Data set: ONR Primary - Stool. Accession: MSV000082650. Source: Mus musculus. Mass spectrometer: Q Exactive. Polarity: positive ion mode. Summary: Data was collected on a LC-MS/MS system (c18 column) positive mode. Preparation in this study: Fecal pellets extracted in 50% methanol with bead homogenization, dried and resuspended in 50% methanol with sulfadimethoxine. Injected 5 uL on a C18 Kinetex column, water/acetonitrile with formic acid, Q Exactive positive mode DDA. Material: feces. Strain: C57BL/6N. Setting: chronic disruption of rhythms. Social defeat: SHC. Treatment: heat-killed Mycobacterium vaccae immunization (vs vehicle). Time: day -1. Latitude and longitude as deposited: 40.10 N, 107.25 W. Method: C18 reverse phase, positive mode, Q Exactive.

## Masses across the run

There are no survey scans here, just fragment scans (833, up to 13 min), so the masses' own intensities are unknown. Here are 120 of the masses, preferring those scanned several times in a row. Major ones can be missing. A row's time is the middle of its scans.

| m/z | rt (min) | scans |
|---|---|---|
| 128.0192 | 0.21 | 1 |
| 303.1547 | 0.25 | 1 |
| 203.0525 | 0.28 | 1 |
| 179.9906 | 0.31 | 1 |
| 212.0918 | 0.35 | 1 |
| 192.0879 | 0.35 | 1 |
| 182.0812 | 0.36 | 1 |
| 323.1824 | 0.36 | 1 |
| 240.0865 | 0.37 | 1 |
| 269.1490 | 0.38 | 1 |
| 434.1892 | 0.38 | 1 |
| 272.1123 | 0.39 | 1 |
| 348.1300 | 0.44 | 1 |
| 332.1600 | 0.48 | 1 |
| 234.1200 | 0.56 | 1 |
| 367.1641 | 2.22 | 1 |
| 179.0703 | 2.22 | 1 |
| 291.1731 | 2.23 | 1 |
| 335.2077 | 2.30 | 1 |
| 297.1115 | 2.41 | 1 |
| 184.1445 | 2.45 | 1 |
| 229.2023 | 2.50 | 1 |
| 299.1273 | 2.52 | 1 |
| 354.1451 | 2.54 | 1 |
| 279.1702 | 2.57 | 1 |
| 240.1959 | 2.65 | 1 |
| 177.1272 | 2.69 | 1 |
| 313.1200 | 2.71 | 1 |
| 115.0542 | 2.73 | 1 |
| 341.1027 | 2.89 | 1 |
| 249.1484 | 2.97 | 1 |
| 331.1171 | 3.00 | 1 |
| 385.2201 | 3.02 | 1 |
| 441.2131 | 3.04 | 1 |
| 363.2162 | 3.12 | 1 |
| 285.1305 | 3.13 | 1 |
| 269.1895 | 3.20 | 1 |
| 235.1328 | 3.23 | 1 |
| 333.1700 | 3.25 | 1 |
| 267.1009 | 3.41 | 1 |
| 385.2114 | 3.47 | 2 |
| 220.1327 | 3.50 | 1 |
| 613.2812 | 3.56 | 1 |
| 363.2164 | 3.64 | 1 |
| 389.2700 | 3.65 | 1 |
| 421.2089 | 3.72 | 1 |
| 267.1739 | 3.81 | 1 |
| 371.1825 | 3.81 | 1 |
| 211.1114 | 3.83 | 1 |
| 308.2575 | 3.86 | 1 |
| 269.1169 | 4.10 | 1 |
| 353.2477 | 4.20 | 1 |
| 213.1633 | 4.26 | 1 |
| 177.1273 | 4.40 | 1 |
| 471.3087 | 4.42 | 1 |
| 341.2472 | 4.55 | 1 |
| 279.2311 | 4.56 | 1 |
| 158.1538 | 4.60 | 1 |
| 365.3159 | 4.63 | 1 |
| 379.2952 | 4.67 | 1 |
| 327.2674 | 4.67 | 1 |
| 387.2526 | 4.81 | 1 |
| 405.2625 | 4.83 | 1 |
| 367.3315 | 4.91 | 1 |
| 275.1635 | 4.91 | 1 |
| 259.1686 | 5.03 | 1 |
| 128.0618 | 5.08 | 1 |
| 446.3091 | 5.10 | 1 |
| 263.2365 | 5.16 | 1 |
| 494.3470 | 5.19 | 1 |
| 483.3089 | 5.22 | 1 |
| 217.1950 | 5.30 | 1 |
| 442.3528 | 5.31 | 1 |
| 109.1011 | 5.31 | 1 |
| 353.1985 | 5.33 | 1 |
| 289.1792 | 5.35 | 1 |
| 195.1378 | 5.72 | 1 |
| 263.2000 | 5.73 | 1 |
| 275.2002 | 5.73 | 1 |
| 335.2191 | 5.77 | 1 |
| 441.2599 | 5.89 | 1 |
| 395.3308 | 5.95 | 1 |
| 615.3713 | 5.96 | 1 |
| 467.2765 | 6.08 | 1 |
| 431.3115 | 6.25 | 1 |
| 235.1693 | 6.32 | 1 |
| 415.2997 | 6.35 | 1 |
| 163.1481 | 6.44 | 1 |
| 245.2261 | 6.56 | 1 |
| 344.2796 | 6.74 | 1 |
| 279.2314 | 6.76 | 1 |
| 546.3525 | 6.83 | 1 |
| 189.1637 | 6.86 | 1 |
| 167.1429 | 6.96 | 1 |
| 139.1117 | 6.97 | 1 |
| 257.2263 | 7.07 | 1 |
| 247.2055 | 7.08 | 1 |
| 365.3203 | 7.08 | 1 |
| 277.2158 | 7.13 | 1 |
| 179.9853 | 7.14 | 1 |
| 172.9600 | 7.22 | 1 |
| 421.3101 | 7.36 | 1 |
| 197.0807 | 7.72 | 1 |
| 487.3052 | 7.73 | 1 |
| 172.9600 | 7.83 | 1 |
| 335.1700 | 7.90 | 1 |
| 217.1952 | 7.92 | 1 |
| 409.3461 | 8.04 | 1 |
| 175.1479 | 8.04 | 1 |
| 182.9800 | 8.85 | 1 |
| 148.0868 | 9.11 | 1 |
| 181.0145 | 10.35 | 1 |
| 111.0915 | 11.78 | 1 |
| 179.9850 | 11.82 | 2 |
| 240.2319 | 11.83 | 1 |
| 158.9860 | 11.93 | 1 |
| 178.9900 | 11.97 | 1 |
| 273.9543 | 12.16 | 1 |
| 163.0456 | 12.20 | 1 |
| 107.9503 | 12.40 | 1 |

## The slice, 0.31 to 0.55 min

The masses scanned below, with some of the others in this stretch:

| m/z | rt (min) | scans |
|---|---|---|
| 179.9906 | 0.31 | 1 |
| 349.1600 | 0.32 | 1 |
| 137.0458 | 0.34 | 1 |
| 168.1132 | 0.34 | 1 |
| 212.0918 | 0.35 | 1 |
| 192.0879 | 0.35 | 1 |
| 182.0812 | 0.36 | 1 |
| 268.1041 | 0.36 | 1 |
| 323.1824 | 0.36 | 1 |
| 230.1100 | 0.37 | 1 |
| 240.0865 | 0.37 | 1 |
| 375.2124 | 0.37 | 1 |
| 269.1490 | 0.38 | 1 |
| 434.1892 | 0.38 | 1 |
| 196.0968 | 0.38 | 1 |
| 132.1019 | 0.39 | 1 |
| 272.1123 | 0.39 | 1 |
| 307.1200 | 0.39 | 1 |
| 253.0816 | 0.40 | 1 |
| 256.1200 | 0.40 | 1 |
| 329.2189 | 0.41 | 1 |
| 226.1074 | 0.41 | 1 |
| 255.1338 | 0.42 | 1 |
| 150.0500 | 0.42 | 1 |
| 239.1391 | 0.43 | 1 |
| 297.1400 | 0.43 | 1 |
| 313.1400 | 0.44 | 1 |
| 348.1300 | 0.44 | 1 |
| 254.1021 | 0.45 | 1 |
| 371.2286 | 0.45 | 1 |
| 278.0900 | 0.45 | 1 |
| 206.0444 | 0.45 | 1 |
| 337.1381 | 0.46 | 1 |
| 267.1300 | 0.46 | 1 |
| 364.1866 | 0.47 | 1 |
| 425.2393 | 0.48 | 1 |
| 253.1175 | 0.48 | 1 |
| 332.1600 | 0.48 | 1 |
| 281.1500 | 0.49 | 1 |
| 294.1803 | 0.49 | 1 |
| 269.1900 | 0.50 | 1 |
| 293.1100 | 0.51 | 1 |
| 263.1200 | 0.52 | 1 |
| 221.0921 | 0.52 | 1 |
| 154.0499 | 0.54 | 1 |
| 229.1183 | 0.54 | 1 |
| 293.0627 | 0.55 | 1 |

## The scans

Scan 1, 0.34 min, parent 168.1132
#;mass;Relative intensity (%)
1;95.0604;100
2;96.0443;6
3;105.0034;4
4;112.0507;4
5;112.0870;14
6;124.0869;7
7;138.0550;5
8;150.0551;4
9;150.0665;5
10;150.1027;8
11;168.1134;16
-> [M+H]+ of C8H13N3O; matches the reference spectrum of CCC(=O)NCCc1c[nH]cn1. No standard was run, so an isomer is possible.
Assigned peaks:
  95.0604: C5H7N2+ (piece *CCc1c[nH]cn1)
  96.0443: C5H6NO+
  112.0507: C4H6N3O+
  112.0870: C5H10N3+ (piece *NCCc1c[nH]cn1)
  124.0869: C6H10N3+
  150.1027: C8H12N3+
  168.1134: precursor

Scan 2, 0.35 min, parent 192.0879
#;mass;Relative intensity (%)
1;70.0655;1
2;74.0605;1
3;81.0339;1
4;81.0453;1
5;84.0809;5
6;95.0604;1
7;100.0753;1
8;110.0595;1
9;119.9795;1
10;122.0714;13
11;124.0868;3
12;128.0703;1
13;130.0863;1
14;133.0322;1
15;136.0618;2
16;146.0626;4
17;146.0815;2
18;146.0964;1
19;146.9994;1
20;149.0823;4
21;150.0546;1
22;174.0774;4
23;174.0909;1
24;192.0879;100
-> Ion C8H10N5O+, likely [M+H]+ of C8H9N5O; structure open. (p = 0.87). Class: Pteridines and derivatives.
Assigned peaks:
  70.0655: C4H8N+
  81.0339: C5H5O+
  81.0453: C4H5N2+
  95.0604: C5H7N2+
  110.0595: C6H8NO+
  122.0714: C6H8N3+
  124.0868: C6H10N3+
  136.0618: C5H6N5+
  149.0823: C7H9N4+
  174.0774: C8H8N5+
  192.0879: precursor
Possible structures for C8H9N5O [M+H]+ (probability):
  46% 2-amino-6,7-dimethyl-4-hydroxypteridine, Cc1nc2nc(N)[nH]c(=O)c2nc1C
  54% other

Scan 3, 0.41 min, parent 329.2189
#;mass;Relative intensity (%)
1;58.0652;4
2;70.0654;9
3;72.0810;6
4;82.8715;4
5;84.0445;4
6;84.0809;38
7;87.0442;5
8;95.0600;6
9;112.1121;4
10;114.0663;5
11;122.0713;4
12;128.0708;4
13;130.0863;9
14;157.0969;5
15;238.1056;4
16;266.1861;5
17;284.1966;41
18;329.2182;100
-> The ion is C15H29N4O4+. (p = 0.97). Class: Carboxylic acids and derivatives.
Assigned peaks:
  58.0652: C3H8N+
  70.0654: C4H8N+
  72.0810: C4H10N+
  84.0445: C4H6NO+
  84.0809: C5H10N+
  87.0442: C4H7O2+
  95.0600: C5H7N2+
  112.1121: C7H14N+
  114.0663: C4H8N3O+
  122.0713: C6H8N3+
  128.0708: C6H10NO2+
  130.0863: C6H12NO2+
  157.0969: C7H13N2O2+
  266.1861: C14H24N3O2+
  284.1966: C14H26N3O3+
  329.2182: precursor
Possible structures for C15H28N4O4 [M+H]+ (probability):
  14% NC(CCCCN=CCC=NCCCCC(N)C(=O)O)C(=O)O (in silico)
  9% NC(CCCCN1C=CN(CCCCC(N)C(=O)O)C1)C(=O)O
  5% CC(C=NCCCCC(N)C(=O)O)=NCCCCC(N)C(=O)O (in silico)
  72% other

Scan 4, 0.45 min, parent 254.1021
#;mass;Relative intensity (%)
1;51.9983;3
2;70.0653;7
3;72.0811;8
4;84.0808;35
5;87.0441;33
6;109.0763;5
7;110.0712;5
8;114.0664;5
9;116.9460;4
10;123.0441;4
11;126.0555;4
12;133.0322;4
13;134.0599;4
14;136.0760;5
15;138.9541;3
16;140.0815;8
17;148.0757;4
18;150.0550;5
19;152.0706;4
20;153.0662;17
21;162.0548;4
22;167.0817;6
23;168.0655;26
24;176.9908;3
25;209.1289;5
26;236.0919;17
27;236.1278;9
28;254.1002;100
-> Precursor loses H2O to 236.0919. Candidate ion formulas, none certain: C12H16NO5+, score 0.87. Top candidate: [M+H]+ of C12H15NO5. Assuming C12H16NO5+: fragment formulas: 236.0919 C12H14NO4+, 168.0655 C8H10NO3+, 162.0548 C9H8NO2+, 152.0706 C8H10NO2+, 150.0550 C8H8NO2+, 148.0757 C9H10NO+, 136.0760 C8H10NO+, 134.0599 C8H8NO+, 126.0555 C6H8NO2+, 123.0441 C7H7O2+, 87.0441 C4H7O2+, 84.0808 C5H10N+, 72.0811 C4H10N+, 70.0653 C4H8N+. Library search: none.

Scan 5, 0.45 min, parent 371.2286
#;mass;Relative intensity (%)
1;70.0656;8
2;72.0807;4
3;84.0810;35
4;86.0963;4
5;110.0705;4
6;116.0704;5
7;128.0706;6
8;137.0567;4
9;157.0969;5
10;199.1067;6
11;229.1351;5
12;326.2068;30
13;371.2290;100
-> Ion formula probably C17H31N4O5+. This ion alone may not settle the call. (p = 0.74).
Assigned peaks:
  70.0656: C4H8N+
  72.0807: C4H10N+
  84.0810: C5H10N+
  86.0963: C5H12N+
  110.0705: C5H8N3+
  116.0704: C5H10NO2+
  128.0706: C6H10NO2+
  137.0567: C3H9N2O4+
  157.0969: C7H13N2O2+
  326.2068: C16H28N3O4+
  371.2290: precursor

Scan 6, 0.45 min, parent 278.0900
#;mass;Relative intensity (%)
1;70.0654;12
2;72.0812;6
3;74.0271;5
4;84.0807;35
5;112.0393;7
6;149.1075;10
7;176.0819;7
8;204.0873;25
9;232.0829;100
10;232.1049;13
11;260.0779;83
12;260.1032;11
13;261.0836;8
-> Small ions: 112.0393 C5H6NO2+, 84.0807 C5H10N+, 72.0812 C4H10N+, 70.0654 C4H8N+. Often a marker: 84.0807 (lysine or pipecolate immonium); isomers are possible. No formula scored well. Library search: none.

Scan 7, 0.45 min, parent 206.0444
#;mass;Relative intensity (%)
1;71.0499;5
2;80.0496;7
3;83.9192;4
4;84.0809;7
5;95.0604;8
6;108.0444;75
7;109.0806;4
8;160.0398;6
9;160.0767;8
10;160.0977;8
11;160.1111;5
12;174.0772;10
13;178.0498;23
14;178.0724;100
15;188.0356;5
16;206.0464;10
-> The ion is C10H8NO4+. A better scan would help confirm this.

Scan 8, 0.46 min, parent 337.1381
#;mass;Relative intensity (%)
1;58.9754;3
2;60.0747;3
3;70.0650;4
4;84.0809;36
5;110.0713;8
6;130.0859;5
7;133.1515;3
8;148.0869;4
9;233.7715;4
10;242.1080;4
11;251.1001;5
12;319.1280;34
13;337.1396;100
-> Precursor loses H2O to 319.1280. Small ions: 148.0869 C8H10N3+, 110.0713 C5H8N3+, 84.0809 C5H10N+, 70.0650 C4H8N+. Often a marker: 110.0713 (histidine immonium), 84.0809 (lysine or pipecolate immonium); isomers are possible. Candidate ion formulas, none certain: C15H18N6NaO2+, score 0.09; C11H22ClN6O4+, score 0.09. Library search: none.

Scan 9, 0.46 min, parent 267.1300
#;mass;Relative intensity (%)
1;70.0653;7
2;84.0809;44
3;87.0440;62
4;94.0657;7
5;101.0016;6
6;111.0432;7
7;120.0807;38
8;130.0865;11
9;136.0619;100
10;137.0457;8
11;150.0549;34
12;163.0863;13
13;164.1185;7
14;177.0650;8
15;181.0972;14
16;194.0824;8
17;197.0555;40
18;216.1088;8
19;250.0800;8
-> Small ions: 136.0619 C5H6N5+, 130.0865 C6H12NO2+, 87.0440 C4H7O2+, 84.0809 C5H10N+, 70.0653 C4H8N+. Often a marker: 136.0619 (protonated adenine), 84.0809 (lysine or pipecolate immonium); isomers are possible. No formula scored well. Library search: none.

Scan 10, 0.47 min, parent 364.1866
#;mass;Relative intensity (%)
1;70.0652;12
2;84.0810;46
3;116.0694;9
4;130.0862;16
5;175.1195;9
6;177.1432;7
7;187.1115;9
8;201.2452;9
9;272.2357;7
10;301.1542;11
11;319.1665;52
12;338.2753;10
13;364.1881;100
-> Precursor loses CH3NO to 319.1665. Small ions: 130.0862 C6H12NO2+, 84.0810 C5H10N+, 70.0652 C4H8N+. Often a marker: 84.0810 (lysine or pipecolate immonium), 70.0652 (proline immonium); isomers are possible. Candidate ion formulas, none certain: C18H26N3O5+, score 0.32. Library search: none.

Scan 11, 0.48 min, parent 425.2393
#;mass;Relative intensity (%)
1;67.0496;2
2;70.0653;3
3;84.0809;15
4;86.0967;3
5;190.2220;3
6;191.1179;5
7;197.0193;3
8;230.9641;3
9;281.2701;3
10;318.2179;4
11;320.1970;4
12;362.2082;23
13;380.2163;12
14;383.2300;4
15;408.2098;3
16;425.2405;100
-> Ion formula probably C20H33N4O6+. (p = 0.80). Class: Carboxylic acids and derivatives.
Assigned peaks:
  70.0653: C4H8N+
  84.0809: C5H10N+
  86.0967: C5H12N+
  191.1179: C11H15N2O+
  197.0193: C7H5N2O5+
  318.2179: C18H28N3O2+
  320.1970: C17H26N3O3+
  362.2082: C19H28N3O4+
  383.2300: C18H31N4O5+
  425.2405: precursor

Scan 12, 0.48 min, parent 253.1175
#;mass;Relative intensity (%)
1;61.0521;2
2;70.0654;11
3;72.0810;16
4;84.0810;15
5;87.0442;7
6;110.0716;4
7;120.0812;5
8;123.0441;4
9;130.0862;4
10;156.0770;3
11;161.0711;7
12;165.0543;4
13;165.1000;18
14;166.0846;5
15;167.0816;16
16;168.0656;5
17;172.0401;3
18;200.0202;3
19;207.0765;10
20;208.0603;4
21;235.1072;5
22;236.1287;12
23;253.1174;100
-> Ion formula probably C12H17N2O4+. A better scan would help confirm this. (p = 0.73).
Assigned peaks:
  70.0654: C4H8N+
  72.0810: C4H10N+
  84.0810: C5H10N+
  87.0442: C4H7O2+
  120.0812: C8H10N+
  123.0441: C7H7O2+
  130.0862: C6H12NO2+
  161.0711: C9H9N2O+
  165.0543: C9H9O3+
  167.0816: C8H11N2O2+
  168.0656: C8H10NO3+
  172.0401: C10H6NO2+
  207.0765: C10H11N2O3+
  208.0603: C10H10NO4+
  235.1072: C12H15N2O3+
  253.1174: precursor

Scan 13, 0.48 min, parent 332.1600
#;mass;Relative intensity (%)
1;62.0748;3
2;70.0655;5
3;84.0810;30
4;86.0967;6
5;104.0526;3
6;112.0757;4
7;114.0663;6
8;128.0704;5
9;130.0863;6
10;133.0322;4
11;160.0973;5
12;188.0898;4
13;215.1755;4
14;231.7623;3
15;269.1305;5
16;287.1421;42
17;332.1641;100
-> Small ions: 160.0973 C7H14NO3+, 130.0863 C6H12NO2+, 128.0704 C6H10NO2+, 114.0663 C4H8N3O+, 112.0757 C6H10NO+, 86.0967 C5H12N+, 84.0810 C5H10N+, 70.0655 C4H8N+. Often a marker: 84.0810 (lysine or pipecolate immonium); isomers are possible. No formula scored well. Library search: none.

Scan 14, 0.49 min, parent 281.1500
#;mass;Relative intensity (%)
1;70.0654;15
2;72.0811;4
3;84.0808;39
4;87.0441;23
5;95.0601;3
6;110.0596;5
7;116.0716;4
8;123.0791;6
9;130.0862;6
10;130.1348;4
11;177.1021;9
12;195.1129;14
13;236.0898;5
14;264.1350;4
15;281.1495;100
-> Ion formula probably C14H21N2O4+. A better scan would help confirm this. (p = 0.86).
Assigned peaks:
  70.0654: C4H8N+
  72.0811: C4H10N+
  84.0808: C5H10N+
  87.0441: C4H7O2+
  95.0601: C5H7N2+
  110.0596: C6H8NO+
  116.0716: C5H10NO2+
  130.0862: C6H12NO2+
  177.1021: C10H13N2O+
  195.1129: C10H15N2O2+
  281.1495: precursor

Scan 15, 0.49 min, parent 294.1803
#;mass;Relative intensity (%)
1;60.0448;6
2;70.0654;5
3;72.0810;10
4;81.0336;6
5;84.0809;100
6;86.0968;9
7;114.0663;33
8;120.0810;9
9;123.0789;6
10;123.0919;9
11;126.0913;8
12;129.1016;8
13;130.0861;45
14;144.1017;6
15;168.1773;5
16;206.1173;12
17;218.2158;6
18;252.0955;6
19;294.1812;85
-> Tentatively Lysylphenylalanine, NCCCCC(N)C(=O)NC(Cc1ccccc1)C(=O)O or a related isomer (C15H23N3O3, [M+H]+). (p = 0.55). Class: Carboxylic acids and derivatives.
Assigned peaks:
  60.0448: C2H6NO+
  70.0654: C4H8N+
  72.0810: C4H10N+
  81.0336: C5H5O+
  84.0809: C5H10N+
  86.0968: C5H12N+
  114.0663: C4H8N3O+
  120.0810: C8H10N+
  123.0919: C7H11N2+
  126.0913: C7H12NO+
  129.1016: C6H13N2O+
  130.0861: C6H12NO2+
  144.1017: C7H14NO2+
  206.1173: C12H16NO2+
  294.1812: precursor

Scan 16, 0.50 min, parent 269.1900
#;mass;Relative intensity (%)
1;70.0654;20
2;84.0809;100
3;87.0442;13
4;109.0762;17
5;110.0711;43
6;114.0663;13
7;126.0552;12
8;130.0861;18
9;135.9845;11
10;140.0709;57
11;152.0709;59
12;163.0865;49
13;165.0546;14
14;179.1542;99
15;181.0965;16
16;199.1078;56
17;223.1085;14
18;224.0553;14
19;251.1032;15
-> No formula scored well. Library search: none.

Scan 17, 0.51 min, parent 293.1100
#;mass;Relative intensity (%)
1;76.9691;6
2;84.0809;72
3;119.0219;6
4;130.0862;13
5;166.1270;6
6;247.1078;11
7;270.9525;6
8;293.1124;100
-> Ion formula probably C12H18N2NaO5+. This ion alone may not settle the call. (p = 0.62).
Assigned peaks:
  84.0809: C5H10N+
  119.0219: C4H4N2NaO+
  130.0862: C6H12NO2+
  293.1124: precursor

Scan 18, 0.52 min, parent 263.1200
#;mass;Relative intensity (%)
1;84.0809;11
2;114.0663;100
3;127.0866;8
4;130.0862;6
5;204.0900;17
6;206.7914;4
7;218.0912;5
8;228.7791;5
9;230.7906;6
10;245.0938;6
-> Small ions: 127.0866 C6H11N2O+, 84.0809 C5H10N+. No formula scored well. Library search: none.

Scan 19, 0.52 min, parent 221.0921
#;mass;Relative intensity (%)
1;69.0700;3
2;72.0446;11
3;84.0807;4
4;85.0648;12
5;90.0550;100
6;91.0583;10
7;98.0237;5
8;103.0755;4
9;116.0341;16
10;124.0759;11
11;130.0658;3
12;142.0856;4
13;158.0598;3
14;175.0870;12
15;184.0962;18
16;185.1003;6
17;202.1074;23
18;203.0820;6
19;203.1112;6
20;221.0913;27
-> Ion formula probably C11H13N2O3+. (p = 0.69).
Assigned peaks:
  72.0446: C3H6NO+
  84.0807: C5H10N+
  85.0648: C5H9O+
  90.0550: C3H8NO2+
  98.0237: C4H4NO2+
  116.0341: C4H6NO3+
  124.0759: C7H10NO+
  175.0870: C10H11N2O+
  203.0820: C11H11N2O2+
  221.0913: precursor
Possible structures for C11H12N2O3 [M+H]+ (probability):
  15% Oxindolylalanine, NC(CC1C(=O)Nc2ccccc21)C(=O)O
  85% other

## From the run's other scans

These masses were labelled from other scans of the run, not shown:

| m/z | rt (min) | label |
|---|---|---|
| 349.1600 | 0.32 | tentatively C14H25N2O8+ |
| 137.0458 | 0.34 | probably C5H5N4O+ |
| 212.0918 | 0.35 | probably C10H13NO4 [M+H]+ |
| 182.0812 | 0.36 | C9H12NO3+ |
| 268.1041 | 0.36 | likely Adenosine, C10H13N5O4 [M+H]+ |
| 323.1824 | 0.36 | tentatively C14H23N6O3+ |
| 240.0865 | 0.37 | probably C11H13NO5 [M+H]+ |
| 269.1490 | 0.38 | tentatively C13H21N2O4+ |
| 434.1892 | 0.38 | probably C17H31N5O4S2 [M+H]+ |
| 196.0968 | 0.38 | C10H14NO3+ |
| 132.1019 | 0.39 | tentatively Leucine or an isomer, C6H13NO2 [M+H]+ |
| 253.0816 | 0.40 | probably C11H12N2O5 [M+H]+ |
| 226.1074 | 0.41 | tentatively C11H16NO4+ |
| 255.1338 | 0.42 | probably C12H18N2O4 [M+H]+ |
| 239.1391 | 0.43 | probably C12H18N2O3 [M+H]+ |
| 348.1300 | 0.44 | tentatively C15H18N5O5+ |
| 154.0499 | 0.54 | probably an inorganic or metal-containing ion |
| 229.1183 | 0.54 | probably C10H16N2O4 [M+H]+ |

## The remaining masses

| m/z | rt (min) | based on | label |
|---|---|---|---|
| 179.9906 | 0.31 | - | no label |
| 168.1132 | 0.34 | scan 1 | putatively CCC(=O)NCCc1c[nH]cn1, C8H13N3O [M+H]+ |
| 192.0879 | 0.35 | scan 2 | probably C8H9N5O [M+H]+ |
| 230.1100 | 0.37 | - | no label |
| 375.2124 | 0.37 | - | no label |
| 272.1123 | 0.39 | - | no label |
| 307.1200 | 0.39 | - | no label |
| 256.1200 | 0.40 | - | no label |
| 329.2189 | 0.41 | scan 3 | C15H29N4O4+ |
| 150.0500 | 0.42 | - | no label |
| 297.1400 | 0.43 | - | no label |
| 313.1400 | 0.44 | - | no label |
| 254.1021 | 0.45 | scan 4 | no label |
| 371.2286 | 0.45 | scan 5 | tentatively C17H31N4O5+ |
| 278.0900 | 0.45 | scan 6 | no label |
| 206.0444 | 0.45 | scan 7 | probably C10H8NO4+ |
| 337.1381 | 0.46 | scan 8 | no label |
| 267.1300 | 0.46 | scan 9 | no label |
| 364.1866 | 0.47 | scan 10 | no label |
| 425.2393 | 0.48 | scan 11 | tentatively C20H33N4O6+ |
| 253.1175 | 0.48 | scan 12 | tentatively C12H17N2O4+ |
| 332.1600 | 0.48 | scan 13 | no label |
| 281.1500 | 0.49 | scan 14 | tentatively C14H21N2O4+ |
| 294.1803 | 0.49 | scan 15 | tentatively Lysylphenylalanine or an isomer, C15H23N3O3 [M+H]+ |
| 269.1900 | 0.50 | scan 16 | no label |
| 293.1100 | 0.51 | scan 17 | tentatively C12H18N2NaO5+ |
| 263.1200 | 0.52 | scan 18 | no label |
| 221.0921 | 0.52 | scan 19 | tentatively C11H13N2O3+ |
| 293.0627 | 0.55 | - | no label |